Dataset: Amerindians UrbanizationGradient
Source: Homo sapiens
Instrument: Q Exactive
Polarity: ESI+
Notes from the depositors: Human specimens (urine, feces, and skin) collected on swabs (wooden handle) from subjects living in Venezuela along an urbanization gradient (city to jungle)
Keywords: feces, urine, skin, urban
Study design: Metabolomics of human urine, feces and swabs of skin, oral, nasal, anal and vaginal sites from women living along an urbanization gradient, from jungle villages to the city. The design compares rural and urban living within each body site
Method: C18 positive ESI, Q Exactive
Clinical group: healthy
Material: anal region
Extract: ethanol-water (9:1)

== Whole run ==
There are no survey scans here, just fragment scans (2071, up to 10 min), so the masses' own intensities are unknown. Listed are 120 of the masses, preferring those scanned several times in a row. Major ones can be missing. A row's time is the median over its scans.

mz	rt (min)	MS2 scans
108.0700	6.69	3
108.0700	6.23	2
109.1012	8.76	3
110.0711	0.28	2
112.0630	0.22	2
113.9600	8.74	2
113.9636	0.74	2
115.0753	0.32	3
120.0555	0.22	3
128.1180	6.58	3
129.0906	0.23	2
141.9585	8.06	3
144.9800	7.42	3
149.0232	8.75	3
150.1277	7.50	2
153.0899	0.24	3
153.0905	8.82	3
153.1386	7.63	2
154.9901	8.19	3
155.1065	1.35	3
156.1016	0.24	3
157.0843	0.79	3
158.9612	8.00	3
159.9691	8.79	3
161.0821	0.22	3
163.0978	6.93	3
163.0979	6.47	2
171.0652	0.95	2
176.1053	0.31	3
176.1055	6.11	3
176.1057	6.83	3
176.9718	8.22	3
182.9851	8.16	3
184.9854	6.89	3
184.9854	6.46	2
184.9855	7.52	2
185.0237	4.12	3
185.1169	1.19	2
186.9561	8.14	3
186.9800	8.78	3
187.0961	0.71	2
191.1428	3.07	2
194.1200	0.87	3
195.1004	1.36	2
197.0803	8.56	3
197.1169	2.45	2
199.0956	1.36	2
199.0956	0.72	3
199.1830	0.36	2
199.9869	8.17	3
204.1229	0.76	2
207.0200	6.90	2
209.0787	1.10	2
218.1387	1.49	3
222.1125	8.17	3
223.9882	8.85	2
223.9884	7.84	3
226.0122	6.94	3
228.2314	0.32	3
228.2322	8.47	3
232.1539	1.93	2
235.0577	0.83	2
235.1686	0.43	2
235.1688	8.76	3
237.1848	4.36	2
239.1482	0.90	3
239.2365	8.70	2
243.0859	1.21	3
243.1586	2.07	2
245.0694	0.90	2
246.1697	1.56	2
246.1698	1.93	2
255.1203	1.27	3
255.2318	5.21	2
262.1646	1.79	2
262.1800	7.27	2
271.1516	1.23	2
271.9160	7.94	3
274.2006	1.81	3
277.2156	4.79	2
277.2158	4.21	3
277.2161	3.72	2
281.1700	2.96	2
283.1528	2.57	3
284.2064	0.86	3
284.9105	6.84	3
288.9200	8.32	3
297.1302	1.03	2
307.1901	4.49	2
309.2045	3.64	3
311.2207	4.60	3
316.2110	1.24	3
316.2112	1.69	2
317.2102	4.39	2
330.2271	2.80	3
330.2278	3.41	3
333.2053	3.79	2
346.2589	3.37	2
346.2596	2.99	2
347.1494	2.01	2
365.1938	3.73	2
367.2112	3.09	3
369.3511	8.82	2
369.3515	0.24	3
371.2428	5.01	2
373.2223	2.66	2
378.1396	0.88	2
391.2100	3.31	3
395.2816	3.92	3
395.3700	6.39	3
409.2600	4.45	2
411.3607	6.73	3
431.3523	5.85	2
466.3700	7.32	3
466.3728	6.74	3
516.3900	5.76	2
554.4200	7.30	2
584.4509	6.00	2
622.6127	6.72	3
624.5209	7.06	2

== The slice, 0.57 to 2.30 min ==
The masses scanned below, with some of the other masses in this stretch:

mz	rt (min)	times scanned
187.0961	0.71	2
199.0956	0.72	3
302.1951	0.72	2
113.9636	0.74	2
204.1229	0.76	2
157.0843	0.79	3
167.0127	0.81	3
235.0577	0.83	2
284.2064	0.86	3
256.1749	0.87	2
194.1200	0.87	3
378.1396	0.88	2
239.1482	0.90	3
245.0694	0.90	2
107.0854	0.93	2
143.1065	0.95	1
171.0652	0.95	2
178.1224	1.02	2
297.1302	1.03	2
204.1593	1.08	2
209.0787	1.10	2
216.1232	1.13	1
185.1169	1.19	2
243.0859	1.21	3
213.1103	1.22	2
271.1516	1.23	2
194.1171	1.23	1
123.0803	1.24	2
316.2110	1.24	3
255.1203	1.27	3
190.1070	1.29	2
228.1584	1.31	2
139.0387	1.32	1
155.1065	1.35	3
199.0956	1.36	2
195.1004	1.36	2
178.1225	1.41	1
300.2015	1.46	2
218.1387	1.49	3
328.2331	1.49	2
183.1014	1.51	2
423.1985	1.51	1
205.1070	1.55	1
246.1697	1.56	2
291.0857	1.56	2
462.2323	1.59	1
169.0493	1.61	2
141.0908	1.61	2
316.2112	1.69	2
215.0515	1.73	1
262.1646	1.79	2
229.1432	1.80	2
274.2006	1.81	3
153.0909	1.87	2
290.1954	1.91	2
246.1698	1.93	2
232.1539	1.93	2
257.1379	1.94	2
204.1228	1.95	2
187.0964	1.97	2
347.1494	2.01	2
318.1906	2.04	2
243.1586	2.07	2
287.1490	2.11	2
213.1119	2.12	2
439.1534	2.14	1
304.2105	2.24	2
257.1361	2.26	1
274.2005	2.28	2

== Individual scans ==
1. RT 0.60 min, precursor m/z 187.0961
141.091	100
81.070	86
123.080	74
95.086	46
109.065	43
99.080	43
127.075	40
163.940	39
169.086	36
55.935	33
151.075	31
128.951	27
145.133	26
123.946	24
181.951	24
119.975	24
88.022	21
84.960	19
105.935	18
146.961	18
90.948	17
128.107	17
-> Losses from the precursor: H2O to 169.086, 2 H2O to 151.075, CH2O2 to 141.091, C2H4O2 to 127.075. Low-mass fragments fit 127.075 C7H11O2+, 109.065 C7H9O+, 95.086 C7H11+, 81.070 C6H9+.

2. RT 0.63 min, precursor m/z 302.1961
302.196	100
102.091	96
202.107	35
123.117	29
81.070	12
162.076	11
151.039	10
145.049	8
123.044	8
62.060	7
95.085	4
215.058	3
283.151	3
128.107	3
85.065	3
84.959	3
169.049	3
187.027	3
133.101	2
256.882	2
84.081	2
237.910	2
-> Tentatively CC1(C)CC(OC(=O)CCC(=O)O)CC(C)(C)N1CCO or a related isomer (C15H27NO5, [M+H]+). Estimated probability 0.50.
Peak assignments:
62.060 = C2H8NO+
81.070 = C6H9+
95.085 = C7H11+
102.091 = C5H12NO+
123.044 = C7H7O2+
123.117 = C9H15+
145.049 = C6H9O4+
151.039 = C8H7O3+
162.076 = C6H12NO4+
202.107 = C9H16NO4+
302.196 = C15H28NO5+ (precursor)

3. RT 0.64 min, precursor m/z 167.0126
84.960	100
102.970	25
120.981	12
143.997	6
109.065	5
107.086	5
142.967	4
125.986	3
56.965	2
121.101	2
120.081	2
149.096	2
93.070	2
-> Reads as inorganic or metal-containing ion. Estimated probability 0.80.

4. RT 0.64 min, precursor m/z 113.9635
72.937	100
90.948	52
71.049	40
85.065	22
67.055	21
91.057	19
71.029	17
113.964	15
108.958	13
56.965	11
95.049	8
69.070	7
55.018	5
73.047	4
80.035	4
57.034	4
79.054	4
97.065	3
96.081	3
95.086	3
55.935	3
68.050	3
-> No confident match or formula.

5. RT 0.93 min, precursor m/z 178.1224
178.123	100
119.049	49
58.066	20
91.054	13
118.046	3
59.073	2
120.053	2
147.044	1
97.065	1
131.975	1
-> Composition C11H16NO+; not identified further. Estimated probability 1.00.
Peak assignments:
58.066 = C3H8N+
91.054 = C7H7+
119.049 = C8H7O+
178.123 = C11H16NO+ (precursor)
Candidates for C11H16NO [M]+, with the chance of each:
0.30 (3-formylphenyl)methyl-trimethylazanium, C[N+](C)(C)Cc1cccc(C=O)c1
0.27 (2-formylphenyl)methyl-trimethylazanium, C[N+](C)(C)Cc1ccccc1C=O
0.16 trimethyl(phenacyl)azanium, C[N+](C)(C)CC(=O)c1ccccc1
0.04 (4-formylphenyl)methyl-trimethylazanium, C[N+](C)(C)Cc1ccc(C=O)cc1
0.23 not listed

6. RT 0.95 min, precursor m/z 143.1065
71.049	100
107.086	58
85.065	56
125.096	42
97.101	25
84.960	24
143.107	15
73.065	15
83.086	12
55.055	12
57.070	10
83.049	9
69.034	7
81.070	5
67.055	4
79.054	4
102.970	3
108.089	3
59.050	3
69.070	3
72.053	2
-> Composition C8H15O2+; not identified further. Estimated probability 1.00.
Peak assignments:
55.055 = C4H7+
57.070 = C4H9+
67.055 = C5H7+
69.034 = C4H5O+
71.049 = C4H7O+
73.065 = C4H9O+
79.054 = C6H7+
81.070 = C6H9+
83.049 = C5H7O+
83.086 = C6H11+
85.065 = C5H9O+
97.101 = C7H13+
107.086 = C8H11+
143.107 = C8H15O2+ (precursor)

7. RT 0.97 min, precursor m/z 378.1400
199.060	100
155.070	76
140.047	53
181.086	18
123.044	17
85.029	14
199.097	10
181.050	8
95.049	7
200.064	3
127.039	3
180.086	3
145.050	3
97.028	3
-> [M+NH4]+ of C15H20O10: Glucosyringic acid, COc1cc(C(=O)O)cc(OC)c1OC1OC(CO)C(O)C(O)C1O, or an isomer much like it. Estimated probability 0.93.
Peak assignments:
85.029 = C4H5O2+
95.049 = C6H7O+
123.044 = C7H7O2+
140.047 = C7H8O3+•
155.070 = C8H11O3+
181.050 = C9H9O4+
181.086 = C10H13O3+
199.060 = C9H11O5+
199.097 = C10H15O4+
Candidates for C15H20O10 [M+NH4]+, with the chance of each:
0.40 Glucosyringic acid, COc1cc(C(=O)O)cc(OC)c1OC1OC(CO)C(O)C(O)C1O
0.12 Benzoic acid + 1O, 2MeO, O-Hex, COc1cc(C(=O)OC2OC(CO)C(O)C(O)C2O)cc(OC)c1O
0.48 not listed

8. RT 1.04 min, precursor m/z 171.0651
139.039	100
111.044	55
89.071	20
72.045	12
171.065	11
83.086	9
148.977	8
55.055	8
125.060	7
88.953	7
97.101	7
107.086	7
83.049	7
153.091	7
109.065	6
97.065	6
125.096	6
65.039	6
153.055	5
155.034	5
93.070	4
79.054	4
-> Ion C8H11O4+, likely [M+H]+ of C8H10O4; structure open. Estimated probability 1.00.
Peak assignments:
55.055 = C4H7+
65.039 = C5H5+
83.049 = C5H7O+
83.086 = C6H11+
93.070 = C7H9+
97.065 = C6H9O+
109.065 = C7H9O+
111.044 = C6H7O2+
125.060 = C7H9O2+
139.039 = C7H7O3+
153.055 = C8H9O3+
155.034 = C7H7O4+
171.065 = C8H11O4+ (precursor)

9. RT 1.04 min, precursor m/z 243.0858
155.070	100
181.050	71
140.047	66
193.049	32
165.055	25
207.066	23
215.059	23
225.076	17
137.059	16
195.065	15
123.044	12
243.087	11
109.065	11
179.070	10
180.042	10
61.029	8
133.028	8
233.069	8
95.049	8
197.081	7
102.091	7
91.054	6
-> Ion C11H15O6+, likely [M+H]+ of C11H14O6; structure open. Estimated probability 0.99. Class: Organooxygen compounds.
Peak assignments:
61.029 = C2H5O2+
91.054 = C7H7+
95.049 = C6H7O+
109.065 = C7H9O+
123.044 = C7H7O2+
133.028 = C8H5O2+
137.059 = C8H9O2+
140.047 = C7H8O3+•
155.070 = C8H11O3+
165.055 = C9H9O3+
179.070 = C10H11O3+
181.050 = C9H9O4+
193.049 = C10H9O4+
195.065 = C10H11O4+
197.081 = C10H13O4+
207.066 = C11H11O4+
225.076 = C11H13O5+
243.087 = C11H15O6+ (precursor)
Candidates for C11H14O6 [M+H]+, with the chance of each:
0.48 2,3-dihydroxy-1-(4-hydroxy-3,5-dimethoxyphenyl)propan-1-one, COc1cc(C(=O)C(O)CO)cc(OC)c1O
0.04 methyl 2-hydroxy-2-(4-hydroxy-3,5-dimethoxyphenyl)acetate, COC(=O)C(O)c1cc(OC)c(O)c(OC)c1
0.48 not listed

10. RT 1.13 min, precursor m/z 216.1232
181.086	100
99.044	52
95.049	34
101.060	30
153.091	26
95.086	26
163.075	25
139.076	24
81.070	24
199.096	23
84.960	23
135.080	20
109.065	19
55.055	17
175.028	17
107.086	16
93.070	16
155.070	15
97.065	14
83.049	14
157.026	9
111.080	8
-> Composition C10H18NO4+; not identified further. Estimated probability 1.00.
Peak assignments:
55.055 = C4H7+
81.070 = C6H9+
83.049 = C5H7O+
93.070 = C7H9+
95.049 = C6H7O+
95.086 = C7H11+
97.065 = C6H9O+
99.044 = C5H7O2+
101.060 = C5H9O2+
107.086 = C8H11+
109.065 = C7H9O+
111.080 = C7H11O+
135.080 = C9H11O+
139.076 = C8H11O2+
153.091 = C9H13O2+
155.070 = C8H11O3+
163.075 = C10H11O2+
181.086 = C10H13O3+
199.096 = C10H15O4+

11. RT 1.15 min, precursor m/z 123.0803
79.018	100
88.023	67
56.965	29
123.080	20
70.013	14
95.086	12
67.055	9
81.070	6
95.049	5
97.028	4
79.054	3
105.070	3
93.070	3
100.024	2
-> Ion C8H11O+, likely [M+H]+ of C8H10O; structure open. Estimated probability 0.98.
Peak assignments:
67.055 = C5H7+
79.018 = C5H3O+
81.070 = C6H9+
95.049 = C6H7O+
95.086 = C7H11+

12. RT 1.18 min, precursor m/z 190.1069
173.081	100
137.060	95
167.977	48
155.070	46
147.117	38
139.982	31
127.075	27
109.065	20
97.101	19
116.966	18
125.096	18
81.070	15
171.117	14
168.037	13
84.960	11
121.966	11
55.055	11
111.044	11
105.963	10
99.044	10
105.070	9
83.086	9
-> Ion C8H16NO4+, likely [M+NH4]+ of C8H12O4; structure open. Estimated probability 0.94.
Peak assignments:
55.055 = C4H7+
81.070 = C6H9+
83.086 = C6H11+
97.101 = C7H13+
99.044 = C5H7O2+
109.065 = C7H9O+
111.044 = C6H7O2+
127.075 = C7H11O2+
137.060 = C8H9O2+
155.070 = C8H11O3+
173.081 = C8H13O4+

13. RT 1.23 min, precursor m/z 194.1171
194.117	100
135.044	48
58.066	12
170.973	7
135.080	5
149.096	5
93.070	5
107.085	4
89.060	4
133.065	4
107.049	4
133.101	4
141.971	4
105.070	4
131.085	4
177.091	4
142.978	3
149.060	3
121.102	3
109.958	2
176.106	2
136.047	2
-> Composition C11H16NO2+; not identified further. Estimated probability 1.00.
Peak assignments:
58.066 = C3H8N+
93.070 = C7H9+
105.070 = C8H9+
107.049 = C7H7O+
107.085 = C8H11+
131.085 = C10H11+
133.065 = C9H9O+
135.044 = C8H7O2+
135.080 = C9H11O+
149.060 = C9H9O2+
149.096 = C10H13O+
177.091 = C11H13O2+
194.117 = C11H16NO2+ (precursor)

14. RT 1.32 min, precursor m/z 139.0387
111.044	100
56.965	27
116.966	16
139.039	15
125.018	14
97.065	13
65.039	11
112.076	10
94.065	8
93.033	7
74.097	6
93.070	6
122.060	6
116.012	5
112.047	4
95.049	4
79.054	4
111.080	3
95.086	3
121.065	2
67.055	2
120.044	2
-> Ion C7H7O3+, likely [M+H]+ of C7H6O3; structure open. Estimated probability 0.95.
Peak assignments:
65.039 = C5H5+
93.033 = C6H5O+
111.044 = C6H7O2+
139.039 = C7H7O3+ (precursor)
Candidates for C7H6O3 [M+H]+, with the chance of each:
0.18 3,4-Dihydroxybenzaldehyde, O=Cc1ccc(O)c(O)c1
0.07 3,5-Dihydroxybenzaldehyde, O=Cc1cc(O)cc(O)c1
0.05 2,3-Dihydroxybenzaldehyde, O=Cc1cccc(O)c1O
0.03 2,5-Dihydroxybenzaldehyde, O=Cc1cc(O)ccc1O
0.67 not listed

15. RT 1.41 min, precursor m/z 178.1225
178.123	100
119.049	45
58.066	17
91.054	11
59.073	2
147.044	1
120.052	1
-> Composition C11H16NO+; not identified further. Estimated probability 1.00. Class: Benzene and substituted derivatives.
Peak assignments:
58.066 = C3H8N+
91.054 = C7H7+
119.049 = C8H7O+
178.123 = C11H16NO+ (precursor)
Candidates for C11H16NO [M]+, with the chance of each:
0.31 (3-formylphenyl)methyl-trimethylazanium, C[N+](C)(C)Cc1cccc(C=O)c1
0.27 (2-formylphenyl)methyl-trimethylazanium, C[N+](C)(C)Cc1ccccc1C=O
0.16 trimethyl(phenacyl)azanium, C[N+](C)(C)CC(=O)c1ccccc1
0.04 (4-formylphenyl)methyl-trimethylazanium, C[N+](C)(C)Cc1ccc(C=O)cc1
0.22 not listed

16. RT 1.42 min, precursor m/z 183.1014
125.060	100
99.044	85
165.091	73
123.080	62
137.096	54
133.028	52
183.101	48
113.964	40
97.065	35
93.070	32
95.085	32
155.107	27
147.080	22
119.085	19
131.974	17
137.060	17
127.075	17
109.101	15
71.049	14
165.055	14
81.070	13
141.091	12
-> Composition C10H15O3+; not identified further. Estimated probability 1.00.
Peak assignments:
71.049 = C4H7O+
81.070 = C6H9+
93.070 = C7H9+
95.085 = C7H11+
97.065 = C6H9O+
99.044 = C5H7O2+
109.101 = C8H13+
119.085 = C9H11+
125.060 = C7H9O2+
127.075 = C7H11O2+
137.060 = C8H9O2+
137.096 = C9H13O+
141.091 = C8H13O2+
147.080 = C10H11O+
155.107 = C9H15O2+
165.091 = C10H13O2+
183.101 = C10H15O3+ (precursor)

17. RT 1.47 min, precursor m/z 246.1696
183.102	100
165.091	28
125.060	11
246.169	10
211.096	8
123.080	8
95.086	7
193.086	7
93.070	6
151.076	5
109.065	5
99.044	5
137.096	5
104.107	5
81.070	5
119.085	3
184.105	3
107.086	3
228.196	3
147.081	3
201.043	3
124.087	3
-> Best ion formula, uncertain: C12H24NO4+. Estimated probability 0.88.
Peak assignments:
81.070 = C6H9+
93.070 = C7H9+
95.086 = C7H11+
99.044 = C5H7O2+
109.065 = C7H9O+
125.060 = C7H9O2+
137.096 = C9H13O+
151.076 = C9H11O2+
165.091 = C10H13O2+
183.102 = C10H15O3+
246.169 = C12H24NO4+ (precursor)

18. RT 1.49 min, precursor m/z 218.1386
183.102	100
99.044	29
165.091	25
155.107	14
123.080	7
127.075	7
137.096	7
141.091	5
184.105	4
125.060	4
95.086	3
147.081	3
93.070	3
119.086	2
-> Ion C10H20NO4+, likely [M+NH4]+ of C10H16O4; structure open. Estimated probability 0.99.
Peak assignments:
99.044 = C5H7O2+
127.075 = C7H11O2+
137.096 = C9H13O+
141.091 = C8H13O2+
155.107 = C9H15O2+
165.091 = C10H13O2+
183.102 = C10H15O3+
Candidates for C10H16O4 [M+NH4]+, with the chance of each:
0.18 6,9-dioxo-decanoic acid, CC(=O)CCC(=O)CCCCC(=O)O
0.82 not listed

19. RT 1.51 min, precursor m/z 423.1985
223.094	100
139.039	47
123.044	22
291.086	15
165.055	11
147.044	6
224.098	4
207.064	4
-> Appears at about the same time as scan 18, and the two masses fit one molecule, C10H16O4, as [M+NH4]+ there and [2M+Na]+ here. The ion is then C20H32NaO8+.
Peak assignments:
123.044 = C7H7O2+
139.039 = C7H7O3+
147.044 = C9H7O2+
165.055 = C9H9O3+
223.094 = C10H16NaO4+

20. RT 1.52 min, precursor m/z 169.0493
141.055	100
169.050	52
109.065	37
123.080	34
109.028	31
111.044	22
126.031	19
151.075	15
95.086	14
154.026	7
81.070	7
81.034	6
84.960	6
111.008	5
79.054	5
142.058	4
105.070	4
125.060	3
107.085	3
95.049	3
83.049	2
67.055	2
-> Ion C8H9O4+, likely [M+H]+ of C8H8O4; structure open. Estimated probability 0.97.
Peak assignments:
79.054 = C6H7+
81.034 = C5H5O+
81.070 = C6H9+
109.028 = C6H5O2+
111.008 = C5H3O3+
111.044 = C6H7O2+
126.031 = C6H6O3+•
141.055 = C7H9O3+
169.050 = C8H9O4+ (precursor)
Candidates for C8H8O4 [M+H]+, with the chance of each:
0.18 2,6-Dimethoxyquinone, COC1=CC(=O)C=C(OC)C1=O
0.14 2,5-Dimethoxy-1,4-benzoquinone, COC1=CC(=O)C(OC)=CC1=O
0.05 4,5-dimethoxycyclohexa-3,5-diene-1,2-dione, COC1=CC(=O)C(=O)C=C1OC
0.04 3,5-dimethoxycyclohexa-3,5-diene-1,2-dione, COC1=CC(=O)C(=O)C(OC)=C1
0.59 not listed

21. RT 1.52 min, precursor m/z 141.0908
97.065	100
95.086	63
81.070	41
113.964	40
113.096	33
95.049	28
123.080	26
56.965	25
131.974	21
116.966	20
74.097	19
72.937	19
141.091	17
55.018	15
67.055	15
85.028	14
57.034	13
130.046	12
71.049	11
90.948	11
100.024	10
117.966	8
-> Composition C8H13O2+; not identified further. Estimated probability 1.00.
Peak assignments:
55.018 = C3H3O+
57.034 = C3H5O+
67.055 = C5H7+
71.049 = C4H7O+
81.070 = C6H9+
85.028 = C4H5O2+
95.049 = C6H7O+
95.086 = C7H11+
97.065 = C6H9O+
113.096 = C7H13O+
141.091 = C8H13O2+ (precursor)

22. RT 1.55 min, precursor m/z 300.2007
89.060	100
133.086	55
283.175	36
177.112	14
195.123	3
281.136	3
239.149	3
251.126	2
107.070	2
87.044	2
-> [M+NH4]+ of C12H26O7: Hexaethylene glycol, OCCOCCOCCOCCOCCOCCO. Estimated probability 0.95.
Peak assignments:
89.060 = C4H9O2+ from *CCOCCO
283.175 = C12H27O7+
Candidates for C12H26O7 [M+NH4]+, with the chance of each:
0.95 Hexaethylene glycol, OCCOCCOCCOCCOCCOCCO
0.05 not listed

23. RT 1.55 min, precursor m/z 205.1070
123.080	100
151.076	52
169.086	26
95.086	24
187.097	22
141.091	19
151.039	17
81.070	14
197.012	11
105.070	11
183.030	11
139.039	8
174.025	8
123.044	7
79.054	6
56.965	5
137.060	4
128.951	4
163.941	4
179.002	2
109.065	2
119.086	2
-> Ion C9H17O5+, likely [M+H]+ of C9H16O5; structure open. Estimated probability 0.94.
Peak assignments:
79.054 = C6H7+
81.070 = C6H9+
95.086 = C7H11+
105.070 = C8H9+
123.044 = C7H7O2+
139.039 = C7H7O3+
141.091 = C8H13O2+
151.076 = C9H11O2+
169.086 = C9H13O3+
187.097 = C9H15O4+

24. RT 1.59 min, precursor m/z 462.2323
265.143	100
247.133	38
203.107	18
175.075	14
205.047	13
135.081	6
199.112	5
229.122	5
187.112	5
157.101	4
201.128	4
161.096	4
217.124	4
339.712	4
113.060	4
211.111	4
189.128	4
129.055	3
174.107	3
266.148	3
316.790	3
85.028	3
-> Ion C21H36NO10+, likely [M+NH4]+ of C21H32O10; structure open. Estimated probability 0.95.
Peak assignments:
135.081 = C9H11O+
157.101 = C12H13+
161.096 = C11H13O+
175.075 = C11H11O2+
187.112 = C13H15O+
199.112 = C14H15O+
201.128 = C14H17O+
203.107 = C13H15O2+
229.122 = C15H17O2+
247.133 = C15H19O3+
265.143 = C15H21O4+
Candidates for C21H32O10 [M+NH4]+, with the chance of each:
0.29 dihydrophaseic acid 4-O-glucoside, CC(C=CC1(O)C2(C)COC1(C)CC(OC1OC(CO)C(O)C(O)C1O)C2)=CC(=O)O
0.11 CC1C2(OC3OC(CO)C(O)C(O)C3O)CC34CC(=O)OC3(CC(O)C4C)C1(C)CO2
0.60 not listed

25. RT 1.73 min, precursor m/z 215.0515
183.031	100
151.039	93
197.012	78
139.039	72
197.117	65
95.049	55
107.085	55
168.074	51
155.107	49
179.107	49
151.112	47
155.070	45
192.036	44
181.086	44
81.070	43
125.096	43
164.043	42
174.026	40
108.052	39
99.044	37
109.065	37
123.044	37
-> Best ion formula, uncertain: C7H12NaO6+. The call may need more than this one scan. Some main peaks are unassigned, so the spectrum may be mixed.

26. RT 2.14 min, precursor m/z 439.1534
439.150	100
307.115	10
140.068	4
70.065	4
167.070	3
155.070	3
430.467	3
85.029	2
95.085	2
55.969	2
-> Low-mass fragments fit 155.070 C8H11O3+, 85.029 C4H5O2+, 70.065 C4H8N+. Commonly read as 70.065 (proline immonium), though other structures fit.

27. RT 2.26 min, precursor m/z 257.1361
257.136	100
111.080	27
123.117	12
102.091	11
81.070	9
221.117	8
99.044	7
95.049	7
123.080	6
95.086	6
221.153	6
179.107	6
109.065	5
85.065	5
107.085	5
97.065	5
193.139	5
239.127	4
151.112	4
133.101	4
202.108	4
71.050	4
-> Ion C11H22NaO5+, likely [M+Na]+ of C11H22O5; structure open. Another ion of the same compound would help confirm this. Estimated probability 0.91.
Peak assignments:
71.050 = C4H7O+
81.070 = C6H9+
85.065 = C5H9O+
95.049 = C6H7O+
95.086 = C7H11+
97.065 = C6H9O+
99.044 = C5H7O2+
107.085 = C8H11+
109.065 = C7H9O+
111.080 = C7H11O+
123.117 = C9H15+
151.112 = C10H15O+
179.107 = C11H15O2+
257.136 = C11H22NaO5+ (precursor)

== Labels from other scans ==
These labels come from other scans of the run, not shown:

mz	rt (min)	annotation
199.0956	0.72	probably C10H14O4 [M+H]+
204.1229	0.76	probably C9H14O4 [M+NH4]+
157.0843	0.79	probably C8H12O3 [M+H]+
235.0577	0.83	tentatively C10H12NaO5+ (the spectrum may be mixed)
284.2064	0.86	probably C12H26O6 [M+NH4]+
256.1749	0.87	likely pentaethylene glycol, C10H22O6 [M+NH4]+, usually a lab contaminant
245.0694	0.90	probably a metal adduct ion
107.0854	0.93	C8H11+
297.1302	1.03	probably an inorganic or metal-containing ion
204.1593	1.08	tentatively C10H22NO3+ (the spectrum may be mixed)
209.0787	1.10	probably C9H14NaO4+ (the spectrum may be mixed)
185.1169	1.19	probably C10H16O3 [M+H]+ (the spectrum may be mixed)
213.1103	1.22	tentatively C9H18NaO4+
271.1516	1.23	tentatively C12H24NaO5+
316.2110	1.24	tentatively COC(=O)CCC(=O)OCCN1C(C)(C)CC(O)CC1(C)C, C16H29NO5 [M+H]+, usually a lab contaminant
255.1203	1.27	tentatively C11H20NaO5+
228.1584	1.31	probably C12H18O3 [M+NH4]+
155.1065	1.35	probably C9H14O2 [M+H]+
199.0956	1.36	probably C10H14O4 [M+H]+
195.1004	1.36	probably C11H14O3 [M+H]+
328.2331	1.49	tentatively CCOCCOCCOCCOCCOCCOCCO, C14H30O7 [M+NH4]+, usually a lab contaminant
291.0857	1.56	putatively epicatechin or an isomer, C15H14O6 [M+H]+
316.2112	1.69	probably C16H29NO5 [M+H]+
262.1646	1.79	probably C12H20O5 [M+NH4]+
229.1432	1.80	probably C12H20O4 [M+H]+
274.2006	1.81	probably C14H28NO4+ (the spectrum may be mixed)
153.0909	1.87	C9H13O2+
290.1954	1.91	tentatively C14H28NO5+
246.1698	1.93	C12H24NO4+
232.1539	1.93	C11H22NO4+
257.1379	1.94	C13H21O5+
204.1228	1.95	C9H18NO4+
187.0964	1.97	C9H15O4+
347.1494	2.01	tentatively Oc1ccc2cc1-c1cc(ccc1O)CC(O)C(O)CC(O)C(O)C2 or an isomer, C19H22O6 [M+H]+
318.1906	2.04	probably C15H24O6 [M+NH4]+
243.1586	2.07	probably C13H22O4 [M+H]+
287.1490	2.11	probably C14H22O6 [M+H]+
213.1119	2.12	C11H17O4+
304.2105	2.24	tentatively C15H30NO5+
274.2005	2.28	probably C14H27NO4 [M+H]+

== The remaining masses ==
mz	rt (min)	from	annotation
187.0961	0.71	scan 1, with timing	probably [M+H]+ of the molecule that gives 204.1229 (C9H14O4)
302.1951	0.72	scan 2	tentatively CC1(C)CC(OC(=O)CCC(=O)O)CC(C)(C)N1CCO or an isomer, C15H27NO5 [M+H]+, usually a lab contaminant
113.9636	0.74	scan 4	no label
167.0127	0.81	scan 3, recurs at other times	probably an inorganic or metal-containing ion (perhaps background, or a peak's tail)
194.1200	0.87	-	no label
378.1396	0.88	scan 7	Glucosyringic acid or an isomer, C15H20O10 [M+NH4]+
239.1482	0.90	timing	probably [M+H]+ of the molecule that gives 256.1749 (likely pentaethylene glycol), usually a lab contaminant
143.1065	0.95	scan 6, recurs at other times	C8H15O2+ (perhaps background, or a peak's tail)
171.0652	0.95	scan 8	probably C8H10O4 [M+H]+
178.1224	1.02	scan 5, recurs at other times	C11H16NO+ (perhaps background, or a peak's tail)
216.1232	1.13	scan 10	C10H18NO4+
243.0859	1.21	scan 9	probably C11H14O6 [M+H]+
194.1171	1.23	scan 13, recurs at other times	C11H16NO2+ (perhaps background, or a peak's tail)
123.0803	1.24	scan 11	probably C8H10O [M+H]+
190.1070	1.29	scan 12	probably C8H12O4 [M+NH4]+
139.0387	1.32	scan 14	probably C7H6O3 [M+H]+
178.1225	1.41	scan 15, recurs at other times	C11H16NO+ (perhaps background, or a peak's tail)
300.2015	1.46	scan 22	Hexaethylene glycol, C12H26O7 [M+NH4]+, usually a lab contaminant
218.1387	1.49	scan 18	probably C10H16O4 [M+NH4]+
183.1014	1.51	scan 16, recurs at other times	C10H15O3+ (perhaps background, or a peak's tail)
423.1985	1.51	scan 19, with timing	probably [2M+Na]+ of the molecule that gives 218.1387 (C10H16O4)
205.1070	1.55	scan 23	probably C9H16O5 [M+H]+
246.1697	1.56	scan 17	tentatively C12H24NO4+
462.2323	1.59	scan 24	probably C21H32O10 [M+NH4]+
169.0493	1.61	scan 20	probably C8H8O4 [M+H]+
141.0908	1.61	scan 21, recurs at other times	C8H13O2+ (perhaps background, or a peak's tail)
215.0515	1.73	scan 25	tentatively C7H12NaO6+ (the spectrum may be mixed)
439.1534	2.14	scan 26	no label
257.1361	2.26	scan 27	probably C11H22O5 [M+Na]+

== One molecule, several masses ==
- At 0.76 min, 2 masses probably come from one molecule, C9H14O4: 204.1229 [M+NH4]+ and 187.0961 [M+H]+.
- At 0.87 min, 2 masses probably come from one molecule, likely pentaethylene glycol (C10H22O6), usually a lab contaminant: 256.1749 [M+NH4]+ and 239.1482 [M+H]+.
- At 1.49 min, 2 masses probably come from one molecule, C10H16O4: 218.1387 [M+NH4]+ and 423.1985 [2M+Na]+.